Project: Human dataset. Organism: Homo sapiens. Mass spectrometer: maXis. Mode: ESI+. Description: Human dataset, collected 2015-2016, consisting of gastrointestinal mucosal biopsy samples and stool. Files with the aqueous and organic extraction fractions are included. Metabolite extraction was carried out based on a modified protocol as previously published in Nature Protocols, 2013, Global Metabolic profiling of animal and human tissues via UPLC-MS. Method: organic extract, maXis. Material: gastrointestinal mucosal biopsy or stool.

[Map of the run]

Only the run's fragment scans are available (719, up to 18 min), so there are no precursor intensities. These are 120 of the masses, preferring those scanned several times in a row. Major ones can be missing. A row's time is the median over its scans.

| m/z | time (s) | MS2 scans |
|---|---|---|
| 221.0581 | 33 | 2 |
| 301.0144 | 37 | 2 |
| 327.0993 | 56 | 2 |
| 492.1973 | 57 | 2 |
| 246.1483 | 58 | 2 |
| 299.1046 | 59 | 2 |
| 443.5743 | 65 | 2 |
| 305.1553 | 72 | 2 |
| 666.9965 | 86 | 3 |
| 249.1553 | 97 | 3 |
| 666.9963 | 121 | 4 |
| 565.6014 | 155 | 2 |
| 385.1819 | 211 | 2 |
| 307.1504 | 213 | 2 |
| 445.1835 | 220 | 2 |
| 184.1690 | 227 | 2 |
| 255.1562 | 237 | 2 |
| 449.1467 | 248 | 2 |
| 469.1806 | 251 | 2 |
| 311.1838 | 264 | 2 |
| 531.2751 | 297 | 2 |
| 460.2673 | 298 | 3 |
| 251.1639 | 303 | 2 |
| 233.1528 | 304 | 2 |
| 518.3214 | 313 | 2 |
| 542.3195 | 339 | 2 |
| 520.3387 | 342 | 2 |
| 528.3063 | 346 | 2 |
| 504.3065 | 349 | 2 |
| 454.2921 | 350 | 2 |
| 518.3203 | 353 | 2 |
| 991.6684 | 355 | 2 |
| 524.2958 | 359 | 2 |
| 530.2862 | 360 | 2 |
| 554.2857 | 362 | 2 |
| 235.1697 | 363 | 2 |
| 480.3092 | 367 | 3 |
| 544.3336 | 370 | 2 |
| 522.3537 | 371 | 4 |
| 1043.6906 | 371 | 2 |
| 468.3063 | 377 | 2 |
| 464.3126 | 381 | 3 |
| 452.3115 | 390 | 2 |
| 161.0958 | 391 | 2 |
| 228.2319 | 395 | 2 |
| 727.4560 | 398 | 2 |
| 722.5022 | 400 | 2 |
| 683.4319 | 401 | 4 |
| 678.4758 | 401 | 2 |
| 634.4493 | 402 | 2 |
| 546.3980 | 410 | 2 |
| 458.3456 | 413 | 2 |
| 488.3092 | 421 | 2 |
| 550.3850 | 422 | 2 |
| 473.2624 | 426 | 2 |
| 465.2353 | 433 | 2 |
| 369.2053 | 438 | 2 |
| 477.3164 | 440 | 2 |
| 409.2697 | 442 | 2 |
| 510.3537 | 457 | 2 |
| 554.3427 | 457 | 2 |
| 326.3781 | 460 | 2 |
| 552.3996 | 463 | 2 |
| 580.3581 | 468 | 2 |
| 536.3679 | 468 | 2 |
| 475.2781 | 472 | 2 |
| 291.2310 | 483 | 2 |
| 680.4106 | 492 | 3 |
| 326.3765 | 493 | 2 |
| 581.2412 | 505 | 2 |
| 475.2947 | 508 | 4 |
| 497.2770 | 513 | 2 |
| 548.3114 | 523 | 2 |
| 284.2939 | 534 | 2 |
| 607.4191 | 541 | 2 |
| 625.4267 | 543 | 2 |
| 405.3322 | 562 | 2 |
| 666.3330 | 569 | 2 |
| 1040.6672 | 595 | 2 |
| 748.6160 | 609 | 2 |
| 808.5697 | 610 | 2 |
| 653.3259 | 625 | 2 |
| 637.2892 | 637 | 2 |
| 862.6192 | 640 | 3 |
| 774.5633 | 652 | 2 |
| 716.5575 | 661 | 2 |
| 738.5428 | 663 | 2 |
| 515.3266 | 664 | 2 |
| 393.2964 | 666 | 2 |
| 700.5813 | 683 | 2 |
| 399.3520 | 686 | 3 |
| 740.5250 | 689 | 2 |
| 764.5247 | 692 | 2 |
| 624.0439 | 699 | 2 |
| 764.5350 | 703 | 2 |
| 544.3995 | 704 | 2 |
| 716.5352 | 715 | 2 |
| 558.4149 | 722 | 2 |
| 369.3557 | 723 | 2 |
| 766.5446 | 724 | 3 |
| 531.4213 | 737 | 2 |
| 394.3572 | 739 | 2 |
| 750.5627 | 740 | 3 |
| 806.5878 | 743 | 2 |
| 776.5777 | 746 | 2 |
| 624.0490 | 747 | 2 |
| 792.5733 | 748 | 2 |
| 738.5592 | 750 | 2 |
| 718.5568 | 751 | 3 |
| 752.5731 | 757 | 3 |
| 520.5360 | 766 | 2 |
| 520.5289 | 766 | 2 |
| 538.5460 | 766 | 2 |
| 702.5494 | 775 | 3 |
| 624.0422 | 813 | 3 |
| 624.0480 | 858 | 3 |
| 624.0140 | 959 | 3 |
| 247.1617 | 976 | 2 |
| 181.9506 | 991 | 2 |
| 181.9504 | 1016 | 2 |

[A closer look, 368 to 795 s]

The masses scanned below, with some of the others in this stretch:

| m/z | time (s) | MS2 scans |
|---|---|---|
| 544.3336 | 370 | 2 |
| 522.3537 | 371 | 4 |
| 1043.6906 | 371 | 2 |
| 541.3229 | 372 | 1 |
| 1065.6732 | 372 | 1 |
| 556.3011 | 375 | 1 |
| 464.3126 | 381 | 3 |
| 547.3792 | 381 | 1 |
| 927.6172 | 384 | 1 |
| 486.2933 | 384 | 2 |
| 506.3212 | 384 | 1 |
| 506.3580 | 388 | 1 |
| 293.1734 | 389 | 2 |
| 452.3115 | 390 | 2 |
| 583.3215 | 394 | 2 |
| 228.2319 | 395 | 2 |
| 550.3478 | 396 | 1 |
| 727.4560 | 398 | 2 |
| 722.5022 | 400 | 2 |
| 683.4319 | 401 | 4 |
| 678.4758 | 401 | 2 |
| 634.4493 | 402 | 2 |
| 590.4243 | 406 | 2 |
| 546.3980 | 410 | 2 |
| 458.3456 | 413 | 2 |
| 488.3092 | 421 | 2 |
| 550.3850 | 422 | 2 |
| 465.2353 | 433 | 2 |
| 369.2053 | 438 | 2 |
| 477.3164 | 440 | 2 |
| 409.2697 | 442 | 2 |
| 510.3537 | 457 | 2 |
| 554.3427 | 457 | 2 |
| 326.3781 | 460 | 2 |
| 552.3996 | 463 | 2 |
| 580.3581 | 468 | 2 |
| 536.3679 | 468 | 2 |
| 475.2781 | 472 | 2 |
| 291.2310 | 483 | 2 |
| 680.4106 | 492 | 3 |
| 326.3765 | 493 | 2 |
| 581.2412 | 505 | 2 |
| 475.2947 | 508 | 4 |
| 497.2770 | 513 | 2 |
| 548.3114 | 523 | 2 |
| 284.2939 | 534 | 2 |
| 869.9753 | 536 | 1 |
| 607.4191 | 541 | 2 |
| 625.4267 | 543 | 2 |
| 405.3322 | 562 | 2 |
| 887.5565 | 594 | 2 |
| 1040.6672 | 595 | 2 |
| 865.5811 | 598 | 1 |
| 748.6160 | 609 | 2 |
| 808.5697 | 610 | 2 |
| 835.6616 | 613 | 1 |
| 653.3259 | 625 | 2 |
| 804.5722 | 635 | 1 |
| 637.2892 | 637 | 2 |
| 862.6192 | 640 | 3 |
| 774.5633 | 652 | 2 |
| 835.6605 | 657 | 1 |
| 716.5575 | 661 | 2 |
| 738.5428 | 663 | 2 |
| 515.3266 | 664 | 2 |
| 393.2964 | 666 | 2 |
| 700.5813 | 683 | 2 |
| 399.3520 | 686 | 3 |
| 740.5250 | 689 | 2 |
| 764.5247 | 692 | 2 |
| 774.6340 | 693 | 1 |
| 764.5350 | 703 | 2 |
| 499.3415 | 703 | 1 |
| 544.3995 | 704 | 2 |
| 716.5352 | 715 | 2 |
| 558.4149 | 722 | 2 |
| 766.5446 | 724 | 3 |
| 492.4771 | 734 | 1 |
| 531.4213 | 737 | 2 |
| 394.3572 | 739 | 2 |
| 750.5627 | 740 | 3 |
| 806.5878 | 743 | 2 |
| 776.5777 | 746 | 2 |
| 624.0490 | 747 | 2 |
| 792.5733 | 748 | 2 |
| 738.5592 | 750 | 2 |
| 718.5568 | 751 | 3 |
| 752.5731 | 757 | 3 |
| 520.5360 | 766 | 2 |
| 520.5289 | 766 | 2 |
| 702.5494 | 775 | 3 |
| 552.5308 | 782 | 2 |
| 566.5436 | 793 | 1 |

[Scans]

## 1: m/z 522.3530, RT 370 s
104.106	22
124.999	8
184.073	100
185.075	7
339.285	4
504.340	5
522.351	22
[M+H]+ of LPC 18:1, C26H52NO7P (rule-based lipid annotation).
Peak assignments: 104.106 C5H14NO+; 124.999 C2H6O4P+; 184.073 C5H15NO4P+; 504.340 C26H51NO6P+ (loss of H2O); 522.351 precursor

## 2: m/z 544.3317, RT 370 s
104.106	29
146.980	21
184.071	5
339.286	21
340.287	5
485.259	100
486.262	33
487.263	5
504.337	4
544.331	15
Elutes with scan 1, and together they fit one molecule, C26H52NO7P, as [M+H]+ there and [M+Na]+ here. The ion is then C26H52NNaO7P+.
Peak assignments: 104.106 C5H14NO+; 485.259 C23H43NaO7P+ (loss of C3H9N); 544.331 precursor

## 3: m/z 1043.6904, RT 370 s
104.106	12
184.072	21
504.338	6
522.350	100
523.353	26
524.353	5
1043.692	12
Best ion formula, uncertain: C52H105N2O14P2+. This ion alone may not settle the call. Much of the strong signal is not assigned to this ion.

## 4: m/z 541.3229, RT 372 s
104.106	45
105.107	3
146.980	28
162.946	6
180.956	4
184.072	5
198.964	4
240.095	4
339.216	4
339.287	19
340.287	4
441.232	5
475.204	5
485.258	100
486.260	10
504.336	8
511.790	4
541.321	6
Precursor loses C4H8 to 485.258. By mass alone: 104.106 C5H14NO+. Possible markers: 104.106 (choline).

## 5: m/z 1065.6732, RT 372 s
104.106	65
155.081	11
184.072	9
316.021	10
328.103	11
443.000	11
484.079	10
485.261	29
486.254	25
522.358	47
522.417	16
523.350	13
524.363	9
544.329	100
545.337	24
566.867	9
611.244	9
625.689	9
Best ion formula, uncertain: C52H104N2NaO14P2+. A better scan would help confirm this. Much of the strong signal is not assigned to this ion.

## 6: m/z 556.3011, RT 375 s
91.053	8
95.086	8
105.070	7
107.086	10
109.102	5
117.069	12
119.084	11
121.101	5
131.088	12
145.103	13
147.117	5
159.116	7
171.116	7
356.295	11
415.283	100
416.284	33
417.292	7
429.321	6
Best ion formula, uncertain: C28H47NO8P+.
Peak assignments: 91.053 C7H7+; 95.086 C7H11+; 105.070 C8H9+; 107.086 C8H11+; 109.102 C8H13+; 117.069 C9H9+; 119.084 C9H11+; 121.101 C9H13+; 147.117 C11H15+; 159.116 C12H15+; 171.116 C13H15+; 356.295 C24H38NO+; 415.283 C26H39O4+

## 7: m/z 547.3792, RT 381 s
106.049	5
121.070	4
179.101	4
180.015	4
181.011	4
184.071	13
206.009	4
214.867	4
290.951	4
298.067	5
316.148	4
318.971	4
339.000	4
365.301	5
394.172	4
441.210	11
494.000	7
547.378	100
By mass alone: 106.049 C3H8NO3+.

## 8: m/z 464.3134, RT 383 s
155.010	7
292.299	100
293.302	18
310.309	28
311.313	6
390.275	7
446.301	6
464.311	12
Lipid LPE O-18:2 (C23H46NO6P, [M+H]+), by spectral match.
Peak assignments: 155.010 C3H8O5P+; 292.299 C20H38N+; 310.309 C20H40NO+; 390.275 C20H41NO4P+ (loss of C3H6O2); 446.301 C23H45NO5P+ (loss of H2O); 464.311 precursor

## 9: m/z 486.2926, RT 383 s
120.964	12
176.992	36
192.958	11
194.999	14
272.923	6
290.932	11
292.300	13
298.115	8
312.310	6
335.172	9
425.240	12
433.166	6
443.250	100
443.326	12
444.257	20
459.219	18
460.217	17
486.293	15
Elutes with scan 8, and together they fit one molecule, C23H46NO6P, as [M+H]+ there and [M+Na]+ here. Probably LPE O-18:2, C23H46NO6P, as [M+Na]+. (p = 0.74).
Peak assignments: 176.992 C3H7NaO5P+; 292.300 C20H38N+; 298.115 C12H22NNaO4P+; 425.240 C21H39NaO5P+ (loss of C2H7NO); 443.250 C21H41NaO6P+ (loss of C2H5N); 486.293 precursor

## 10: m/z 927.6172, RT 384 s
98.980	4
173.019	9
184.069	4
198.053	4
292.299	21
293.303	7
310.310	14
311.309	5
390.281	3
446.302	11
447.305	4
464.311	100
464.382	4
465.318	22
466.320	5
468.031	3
Appears at about the same time as scan 8, and together they fit one molecule, C23H46NO6P, as [M+H]+ there and [2M+H]+ here. A weak lead: LPE O-18:2, C23H46NO6P, [2M+H]+. This ion alone may not settle the call. (p = 0.50).
Peak assignments: 292.299 C20H38N+; 310.310 C20H40NO+

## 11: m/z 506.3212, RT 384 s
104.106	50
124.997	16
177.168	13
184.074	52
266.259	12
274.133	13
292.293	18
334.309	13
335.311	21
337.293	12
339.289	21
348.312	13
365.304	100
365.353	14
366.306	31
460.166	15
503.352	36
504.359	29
Ion formula C25H49NO7P+; adduct and structure open. A better scan would help confirm this.

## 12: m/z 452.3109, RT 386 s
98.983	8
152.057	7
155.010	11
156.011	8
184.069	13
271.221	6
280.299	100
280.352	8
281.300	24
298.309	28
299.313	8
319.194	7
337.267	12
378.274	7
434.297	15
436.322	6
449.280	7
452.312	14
A weak lead: LPE O-17:1, C22H46NO6P, [M+H]+. (p = 0.58).
Peak assignments: 98.983 H4O4P+; 155.010 C3H8O5P+; 280.299 C19H38N+; 298.309 C19H40NO+; 378.274 C19H41NO4P+ (loss of C3H6O2); 452.312 precursor

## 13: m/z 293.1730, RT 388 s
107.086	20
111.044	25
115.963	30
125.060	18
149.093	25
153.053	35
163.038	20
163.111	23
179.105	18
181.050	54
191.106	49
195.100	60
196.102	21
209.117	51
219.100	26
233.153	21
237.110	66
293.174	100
Likely formula C17H24O4 ([M+H]+, ion C17H25O4+). (p = 0.70).
Possible structures for C17H24O4 [M+H]+ (probability): CCC(C)C(=O)c1c(OC)cc2c(c1O)CCC(C)(C)O2, p=0.11; none of these, p=0.89
Peak assignments: 107.086 C8H11+; 111.044 C6H7O2+; 125.060 C7H9O2+; 153.053 C8H9O3+; 163.038 C9H7O3+; 163.111 C11H15O+; 179.105 C11H15O2+; 181.050 C9H9O4+; 191.106 C12H15O2+; 195.100 C11H15O3+ (loss of C6H10O); 209.117 C12H17O3+ (loss of C5H8O); 219.100 C13H15O3+ (loss of C4H10O); 233.153 C15H21O2+ (loss of C2H4O2); 237.110 C13H17O4+ (loss of C4H8); 293.174 precursor

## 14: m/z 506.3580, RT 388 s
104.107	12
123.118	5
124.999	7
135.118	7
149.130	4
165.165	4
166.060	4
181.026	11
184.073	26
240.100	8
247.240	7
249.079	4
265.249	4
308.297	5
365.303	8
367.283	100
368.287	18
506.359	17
Ion formula C26H53NO6P+; adduct and structure open.

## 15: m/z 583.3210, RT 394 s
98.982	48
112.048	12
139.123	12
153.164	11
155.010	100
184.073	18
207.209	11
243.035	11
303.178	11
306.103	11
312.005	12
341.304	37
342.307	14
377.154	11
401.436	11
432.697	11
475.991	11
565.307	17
Best ion formula, uncertain: C32H48NaO8+. A better scan would help confirm this. (p = 0.61).
Peak assignments: 153.164 C11H21+; 341.304 C21H41O3+; 377.154 C18H26NaO7+; 565.307 C32H46NaO7+ (loss of H2O)

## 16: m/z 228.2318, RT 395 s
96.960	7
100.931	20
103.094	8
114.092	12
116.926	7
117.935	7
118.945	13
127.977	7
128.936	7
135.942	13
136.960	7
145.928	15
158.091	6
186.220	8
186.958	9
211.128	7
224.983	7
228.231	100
Precursor loses C2H2O to 186.220.

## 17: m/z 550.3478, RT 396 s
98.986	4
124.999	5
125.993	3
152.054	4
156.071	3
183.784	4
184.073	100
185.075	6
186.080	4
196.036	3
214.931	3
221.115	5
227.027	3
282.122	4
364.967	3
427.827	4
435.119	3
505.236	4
Likely formula C27H52NO8P ([M+H]+, ion C27H53NO8P+). (p = 0.78).
Peak assignments: 124.999 C2H6O4P+; 184.073 C5H15NO4P+; 221.115 C13H17O3+

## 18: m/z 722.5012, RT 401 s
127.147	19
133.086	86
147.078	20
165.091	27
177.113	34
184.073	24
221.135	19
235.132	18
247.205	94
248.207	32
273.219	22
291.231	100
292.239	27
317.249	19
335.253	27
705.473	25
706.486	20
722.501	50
Ion formula C37H72NO12+; adduct and structure open. (p = 0.97).
Peak assignments: 127.147 C9H19+; 133.086 C6H13O3+; 165.091 C10H13O2+; 177.113 C8H17O4+; 235.132 C14H19O3+; 247.205 C17H27O+; 273.219 C19H29O+; 291.231 C19H31O2+; 317.249 C21H33O2+; 705.473 C37H69O12+ (loss of NH3); 722.501 precursor

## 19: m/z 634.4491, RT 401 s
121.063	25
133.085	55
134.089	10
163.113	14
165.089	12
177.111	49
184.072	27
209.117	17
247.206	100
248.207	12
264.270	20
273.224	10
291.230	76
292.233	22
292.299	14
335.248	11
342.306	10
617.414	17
[M+NH4]+ of C33H60O10, probably Nonoxynol-9, CCCCCCCCCc1ccc(OCCOCCOCCOCCOCCOCCOCCOCCOCCO)cc1. (p = 0.80).
Possible structures for C33H60O10 [M+NH4]+ (probability): Nonoxynol-9, CCCCCCCCCc1ccc(OCCOCCOCCOCCOCCOCCOCCOCCOCCO)cc1, p=0.80; CCC(C)CCC(CC)c1ccc(OCCOCCOCCOCCOCCOCCOCCOCCOCCO)cc1, p=0.05; CCC(C)CC(C)(CC)c1ccc(OCCOCCOCCOCCOCCOCCOCCOCCOCCO)cc1, p=0.04; CCCCCCCCCc1ccccc1OCCOCCOCCOCCOCCOCCOCCOCCOCCO, p=0.03; none of these, p=0.08
Peak assignments: 121.063 C8H9O+; 133.085 C6H13O3+; 165.089 C10H13O2+; 177.111 C8H17O4+; 209.117 C12H17O3+; 247.206 C17H27O+; 291.230 C19H31O2+; 292.299 C20H38N+

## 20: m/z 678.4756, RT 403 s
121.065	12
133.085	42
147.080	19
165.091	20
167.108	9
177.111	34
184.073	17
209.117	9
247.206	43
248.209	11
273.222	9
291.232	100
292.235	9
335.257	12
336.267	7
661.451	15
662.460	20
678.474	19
Likely formula C35H64O11 ([M+NH4]+, ion C35H68NO11+). (p = 0.75).
Possible structures for C35H64O11 [M+NH4]+ (probability): CCCCCCCCCc1ccc(OCCOCCOCCOCCOCCOCCOCCOCCOCCOCCO)cc1, p=0.27; CCCCCCC(C)(C)c1ccc(OCCOCCOCCOCCOCCOCCOCCOCCOCCOCCO)cc1, p=0.16; CC(C)CC(C)CC(C)c1ccc(OCCOCCOCCOCCOCCOCCOCCOCCOCCOCCO)cc1, p=0.04; none of these, p=0.53
Peak assignments: 121.065 C8H9O+; 133.085 C6H13O3+; 147.080 C10H11O+; 165.091 C10H13O2+; 177.111 C8H17O4+; 209.117 C12H17O3+; 247.206 C17H27O+; 273.222 C19H29O+; 291.232 C19H31O2+; 335.257 C21H35O3+; 336.267 C24H34N+; 661.451 C35H65O11+ (loss of NH3); 678.474 precursor

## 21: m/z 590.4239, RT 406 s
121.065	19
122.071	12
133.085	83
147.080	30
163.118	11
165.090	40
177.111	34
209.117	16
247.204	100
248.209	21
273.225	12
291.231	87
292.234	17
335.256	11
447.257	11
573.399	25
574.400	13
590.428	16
[M+NH4]+ of C31H56O9; a weak lead is CCCCCCCCCc1ccc(OCCOCCOCCOCCOCCOCCOCCOCCO)cc1 or something close to it. (p = 0.52). Likely class: Benzene and substituted derivatives.
Possible structures for C31H56O9 [M+NH4]+ (probability): CCCCCCC(C)(C)c1ccc(OCCOCCOCCOCCOCCOCCOCCOCCO)cc1, p=0.19; CCCCCCCCCc1ccc(OCCOCCOCCOCCOCCOCCOCCOCCO)cc1, p=0.19; none of these, p=0.62
Peak assignments: 121.065 C8H9O+; 147.080 C10H11O+; 165.090 C10H13O2+; 209.117 C12H17O3+; 247.204 C17H27O+; 291.231 C19H31O2+; 447.257 C22H39O9+; 573.399 C31H57O9+ (loss of NH3); 590.428 precursor

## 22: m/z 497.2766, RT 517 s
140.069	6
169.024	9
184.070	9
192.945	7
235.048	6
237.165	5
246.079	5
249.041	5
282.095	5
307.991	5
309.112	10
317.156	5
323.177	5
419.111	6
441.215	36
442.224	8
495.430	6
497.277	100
Best ion formula, uncertain: C28H43NaO4P+. This ion alone may not settle the call.

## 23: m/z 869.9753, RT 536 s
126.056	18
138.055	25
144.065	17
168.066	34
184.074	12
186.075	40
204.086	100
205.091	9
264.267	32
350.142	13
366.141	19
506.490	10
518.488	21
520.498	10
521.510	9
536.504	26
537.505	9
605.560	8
By mass alone: 126.056 C6H8NO2+.

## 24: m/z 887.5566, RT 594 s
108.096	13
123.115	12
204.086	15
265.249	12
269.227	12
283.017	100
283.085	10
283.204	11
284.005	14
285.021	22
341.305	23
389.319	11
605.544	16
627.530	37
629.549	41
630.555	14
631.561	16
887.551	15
A weak lead: PI 36:1, C45H85O13P, [M+Na]+. (p = 0.57).
Peak assignments: 265.249 C16H34NaO+; 269.227 C20H29+; 341.305 C21H41O3+; 887.551 precursor

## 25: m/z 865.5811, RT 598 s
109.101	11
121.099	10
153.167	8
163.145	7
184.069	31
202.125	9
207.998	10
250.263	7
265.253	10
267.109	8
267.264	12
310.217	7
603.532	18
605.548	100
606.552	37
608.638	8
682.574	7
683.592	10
Elutes with scan 24, and together they fit one molecule, C45H85O13P, as [M+Na]+ there and [M+H]+ here. The ion is then C45H86O13P+.
Peak assignments: 109.101 C8H13+; 265.253 C18H33O+; 603.532 C39H71O4+; 605.548 C39H73O4+

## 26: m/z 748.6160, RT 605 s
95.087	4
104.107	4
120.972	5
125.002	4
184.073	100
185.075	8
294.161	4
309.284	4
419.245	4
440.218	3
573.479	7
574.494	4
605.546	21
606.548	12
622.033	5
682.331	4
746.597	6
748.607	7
Level 3: PC O-34:0 | C42H86NO7P | [M+H]+. Sum composition; the individual chains are not resolved.
Peak assignments: 184.073 C5H15NO4P+; 574.494 C33H69NO4P+; 605.546 C39H73O4+

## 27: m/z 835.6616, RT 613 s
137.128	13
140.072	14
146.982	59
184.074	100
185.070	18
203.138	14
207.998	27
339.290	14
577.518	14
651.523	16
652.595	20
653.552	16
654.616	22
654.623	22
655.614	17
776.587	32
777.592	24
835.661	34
Best ion formula, uncertain: C47H93N2NaO6P+. A better scan would help confirm this. (p = 0.79).
Peak assignments: 203.138 C9H19N2O3+; 776.587 C44H84NNaO6P+ (loss of C3H9N); 777.592 C43H83N2NaO6P+ (loss of C4H10); 835.661 precursor

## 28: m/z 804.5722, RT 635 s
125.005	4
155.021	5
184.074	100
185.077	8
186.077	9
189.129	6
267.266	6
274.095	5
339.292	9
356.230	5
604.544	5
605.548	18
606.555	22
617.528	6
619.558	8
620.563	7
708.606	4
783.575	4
Likely formula C43H82NO10P ([M+H]+, ion C43H83NO10P+). (p = 0.74). Likely class: Glycerophospholipids.
Possible structures for C43H82NO10P [M+H]+ (probability): CCCCCCCCC=CCCCCCCCC(=O)OC(COC(=O)CCCCCCCCCCCCCCCCC)COP(=O)(O)OCC(NC)C(=O)O, p=0.05; PT(18:0/18:1(9Z)), CCCCCCCCC=CCCCCCCCC(=O)OC(COC(=O)CCCCCCCCCCCCCCCCC)COP(=O)(O)OC(C)C(N)C(=O)O, p=0.03; none of these, p=0.92
Peak assignments: 267.266 C18H35O+; 605.548 C39H73O4+; 620.563 C39H74NO4+; 708.606 C43H82NO6+ (loss of HO4P)

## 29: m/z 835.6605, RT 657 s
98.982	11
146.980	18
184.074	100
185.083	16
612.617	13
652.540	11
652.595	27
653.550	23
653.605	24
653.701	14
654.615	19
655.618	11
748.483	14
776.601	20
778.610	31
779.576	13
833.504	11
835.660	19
A weak lead: SM 44:4;O3, C49H93N2O7P, [M+H-H2O]+. A better scan would help confirm this. (p = 0.56).
Peak assignments: 652.540 C39H75NO4P+; 654.615 C44H80NO2+; 778.610 C46H85NO6P+ (loss of C3H7N); 835.660 precursor

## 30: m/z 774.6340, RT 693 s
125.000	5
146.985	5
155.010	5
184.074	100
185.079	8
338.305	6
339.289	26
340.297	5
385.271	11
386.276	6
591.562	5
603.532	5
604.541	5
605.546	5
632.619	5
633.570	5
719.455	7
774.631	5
Probably PC O-36:1, C44H88NO7P, as [M+H]+. (p = 0.83).
Peak assignments: 125.000 C2H6O4P+; 146.985 C4H4O4P+; 155.010 C3H8O5P+; 338.305 C21H40NO2+; 339.289 C21H39O3+; 340.297 C24H38N+; 604.541 C35H75NO4P+; 605.546 C39H73O4+; 774.631 precursor

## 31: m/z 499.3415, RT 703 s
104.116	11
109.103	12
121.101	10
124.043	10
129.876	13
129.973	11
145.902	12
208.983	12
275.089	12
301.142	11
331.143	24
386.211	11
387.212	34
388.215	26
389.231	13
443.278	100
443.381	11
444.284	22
Best ion formula, uncertain: C31H47O5+. (p = 0.84).
Peak assignments: 121.101 C9H13+; 275.089 C15H15O5+; 301.142 C18H21O4+; 387.212 C23H31O5+; 389.231 C23H33O5+; 443.278 C27H39O5+ (loss of C4H8)

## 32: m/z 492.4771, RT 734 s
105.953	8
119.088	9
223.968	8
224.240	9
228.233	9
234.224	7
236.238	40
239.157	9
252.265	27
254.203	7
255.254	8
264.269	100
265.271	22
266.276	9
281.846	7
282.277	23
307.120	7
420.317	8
Cer 32:1;O2, C32H63NO3, [M+H-H2O]+; ceramide by its class-specific fragments.
Peak assignments: 228.233 C14H30NO+; 236.238 C16H30N+; 264.269 C18H34N+; 282.277 C18H36NO+

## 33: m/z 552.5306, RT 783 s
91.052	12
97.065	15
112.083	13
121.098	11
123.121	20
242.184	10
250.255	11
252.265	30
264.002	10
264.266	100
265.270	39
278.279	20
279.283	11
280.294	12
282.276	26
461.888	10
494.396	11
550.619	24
Lipid: Cer 18:1;O2/17:0 (C35H69NO3, [M+H]+). Double-bond positions are not determined.
Peak assignments: 97.065 C6H9O+; 252.265 C17H34N+; 264.266 C18H34N+; 282.276 C18H36NO+

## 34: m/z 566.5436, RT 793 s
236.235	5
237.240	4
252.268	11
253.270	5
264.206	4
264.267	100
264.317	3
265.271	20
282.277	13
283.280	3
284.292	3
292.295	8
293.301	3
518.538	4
Likely formula C36H71NO3 ([M+H]+, ion C36H72NO3+). (p = 0.95).
Peak assignments: 236.235 C16H30N+; 252.268 C17H34N+; 264.267 C18H34N+; 282.277 C18H36NO+

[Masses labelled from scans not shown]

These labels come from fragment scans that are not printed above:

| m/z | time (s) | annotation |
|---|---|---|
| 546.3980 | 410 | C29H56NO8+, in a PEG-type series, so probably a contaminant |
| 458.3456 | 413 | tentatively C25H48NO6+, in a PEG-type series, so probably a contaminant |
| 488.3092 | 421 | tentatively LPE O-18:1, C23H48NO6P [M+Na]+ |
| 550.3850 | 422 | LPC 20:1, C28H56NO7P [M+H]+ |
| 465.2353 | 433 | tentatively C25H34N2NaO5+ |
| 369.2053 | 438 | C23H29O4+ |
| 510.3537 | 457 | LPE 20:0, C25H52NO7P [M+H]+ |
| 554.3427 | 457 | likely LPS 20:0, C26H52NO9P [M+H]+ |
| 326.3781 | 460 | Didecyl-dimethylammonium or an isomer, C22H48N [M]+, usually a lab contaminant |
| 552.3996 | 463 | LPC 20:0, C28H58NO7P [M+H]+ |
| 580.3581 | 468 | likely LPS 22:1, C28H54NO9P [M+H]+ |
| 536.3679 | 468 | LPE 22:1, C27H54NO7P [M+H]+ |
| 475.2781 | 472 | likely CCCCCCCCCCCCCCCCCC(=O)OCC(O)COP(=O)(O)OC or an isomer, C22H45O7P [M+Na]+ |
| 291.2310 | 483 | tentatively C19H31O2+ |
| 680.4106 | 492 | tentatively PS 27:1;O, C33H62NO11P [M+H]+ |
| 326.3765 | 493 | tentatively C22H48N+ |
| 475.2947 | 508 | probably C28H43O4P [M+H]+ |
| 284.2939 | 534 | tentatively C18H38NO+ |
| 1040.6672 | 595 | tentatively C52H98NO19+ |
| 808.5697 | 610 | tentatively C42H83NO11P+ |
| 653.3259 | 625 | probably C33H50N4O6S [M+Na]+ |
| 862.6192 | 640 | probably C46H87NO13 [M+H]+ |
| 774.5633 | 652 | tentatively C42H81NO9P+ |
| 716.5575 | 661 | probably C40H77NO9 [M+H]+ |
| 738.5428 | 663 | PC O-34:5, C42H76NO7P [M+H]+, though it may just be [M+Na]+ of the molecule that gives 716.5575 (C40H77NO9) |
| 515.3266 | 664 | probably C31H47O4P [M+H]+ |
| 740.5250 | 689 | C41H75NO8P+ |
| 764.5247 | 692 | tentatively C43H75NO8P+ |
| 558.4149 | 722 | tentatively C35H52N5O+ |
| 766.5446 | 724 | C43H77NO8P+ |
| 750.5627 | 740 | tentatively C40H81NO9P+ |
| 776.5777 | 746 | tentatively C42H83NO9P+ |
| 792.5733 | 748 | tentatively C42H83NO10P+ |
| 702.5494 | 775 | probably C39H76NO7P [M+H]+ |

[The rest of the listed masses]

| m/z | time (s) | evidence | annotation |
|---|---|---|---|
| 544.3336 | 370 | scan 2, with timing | probably [M+Na]+ of the molecule that gives 522.3537 (LPC 18:1) |
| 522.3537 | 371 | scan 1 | LPC 18:1, C26H52NO7P [M+H]+ |
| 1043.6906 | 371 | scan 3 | tentatively C52H105N2O14P2+ (the spectrum may be mixed) |
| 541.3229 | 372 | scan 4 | unassigned |
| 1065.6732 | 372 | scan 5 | tentatively C52H104N2NaO14P2+ (the spectrum may be mixed) |
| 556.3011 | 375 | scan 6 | tentatively C28H47NO8P+ |
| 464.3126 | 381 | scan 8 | putatively LPE O-18:2, C23H46NO6P [M+H]+ |
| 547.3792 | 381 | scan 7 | unassigned |
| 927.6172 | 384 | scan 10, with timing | probably [2M+H]+ of the molecule that gives 464.3126 (putatively LPE O-18:2) |
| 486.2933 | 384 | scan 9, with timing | probably [M+Na]+ of the molecule that gives 464.3126 (putatively LPE O-18:2) |
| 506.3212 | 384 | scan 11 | probably C25H49NO7P+ |
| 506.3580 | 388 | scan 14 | probably C26H53NO6P+ |
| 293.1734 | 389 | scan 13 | probably C17H24O4 [M+H]+ |
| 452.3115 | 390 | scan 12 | tentatively LPE O-17:1, C22H46NO6P [M+H]+ |
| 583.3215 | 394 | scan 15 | tentatively C32H48NaO8+ |
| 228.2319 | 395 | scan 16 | unassigned |
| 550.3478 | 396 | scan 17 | probably C27H52NO8P [M+H]+ |
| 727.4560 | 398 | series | likely an ethoxylated polymer, in a series with steps of C2H4O |
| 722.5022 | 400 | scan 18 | C37H72NO12+, in a PEG-type series, so probably a contaminant |
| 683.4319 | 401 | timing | probably [M+Na]+ of the molecule that gives 678.4758 (C35H64O11), in a PEG-type series, so probably a contaminant |
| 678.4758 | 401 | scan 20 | probably C35H64O11 [M+NH4]+, in a PEG-type series, so probably a contaminant |
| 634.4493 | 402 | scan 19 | likely Nonoxynol-9, C33H60O10 [M+NH4]+, usually a lab contaminant |
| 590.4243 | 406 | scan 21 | tentatively CCCCCCCCCc1ccc(OCCOCCOCCOCCOCCOCCOCCOCCO)cc1 or an isomer, C31H56O9 [M+NH4]+, usually a lab contaminant |
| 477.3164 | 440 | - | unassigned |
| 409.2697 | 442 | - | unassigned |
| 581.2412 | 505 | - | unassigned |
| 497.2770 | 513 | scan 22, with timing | probably [M+Na]+ of the molecule that gives 475.2947 (C28H43O4P) |
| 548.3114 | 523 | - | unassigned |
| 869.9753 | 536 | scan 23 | unassigned |
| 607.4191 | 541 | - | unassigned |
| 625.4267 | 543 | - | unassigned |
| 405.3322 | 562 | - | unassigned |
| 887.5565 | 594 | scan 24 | tentatively PI 36:1, C45H85O13P [M+Na]+ |
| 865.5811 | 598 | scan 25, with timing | probably [M+H]+ of the molecule that gives 887.5565 (tentatively PI 36:1) |
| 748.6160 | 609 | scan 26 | PC O-34:0, C42H86NO7P [M+H]+ |
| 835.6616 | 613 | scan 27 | tentatively C47H93N2NaO6P+ |
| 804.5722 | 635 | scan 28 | probably C43H82NO10P [M+H]+ |
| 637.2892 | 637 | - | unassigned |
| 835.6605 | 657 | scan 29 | tentatively SM 44:4;O3, C49H93N2O7P [M+H-H2O]+ |
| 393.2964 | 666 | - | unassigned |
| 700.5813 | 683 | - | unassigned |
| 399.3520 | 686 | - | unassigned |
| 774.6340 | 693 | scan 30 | likely PC O-36:1, C44H88NO7P [M+H]+ |
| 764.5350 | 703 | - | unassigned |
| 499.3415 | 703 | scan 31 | tentatively C31H47O5+ |
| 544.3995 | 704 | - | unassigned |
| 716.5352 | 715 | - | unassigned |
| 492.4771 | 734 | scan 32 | Cer 32:1;O2, C32H63NO3 [M+H-H2O]+ |
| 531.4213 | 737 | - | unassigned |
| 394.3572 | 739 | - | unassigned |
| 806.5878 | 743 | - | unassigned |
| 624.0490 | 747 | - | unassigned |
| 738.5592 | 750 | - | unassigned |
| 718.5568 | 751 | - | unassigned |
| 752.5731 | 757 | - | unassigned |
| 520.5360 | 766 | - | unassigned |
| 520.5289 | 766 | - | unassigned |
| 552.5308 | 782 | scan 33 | Cer 18:1;O2/17:0, C35H69NO3 [M+H]+ |
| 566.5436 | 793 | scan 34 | probably C36H71NO3 [M+H]+ |

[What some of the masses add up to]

- At 371 s, 2 masses probably come from one molecule, LPC 18:1 (C26H52NO7P): 522.3537 [M+H]+ and 544.3336 [M+Na]+.
- At 381 s, 3 masses probably come from one molecule, putatively LPE O-18:2 (C23H46NO6P): 464.3126 [M+H]+, 486.2933 [M+Na]+ and 927.6172 [2M+H]+.
- At 401 s, 2 masses probably come from one molecule, C35H64O11, in a PEG-type series, so probably a contaminant: 678.4758 [M+NH4]+ and 683.4319 [M+Na]+.
- At 508 s, 2 masses probably come from one molecule, C28H43O4P: 475.2947 [M+H]+ and 497.2770 [M+Na]+.
- At 594 s, 2 masses probably come from one molecule, tentatively PI 36:1 (C45H85O13P): 887.5565 [M+Na]+ and 865.5811 [M+H]+.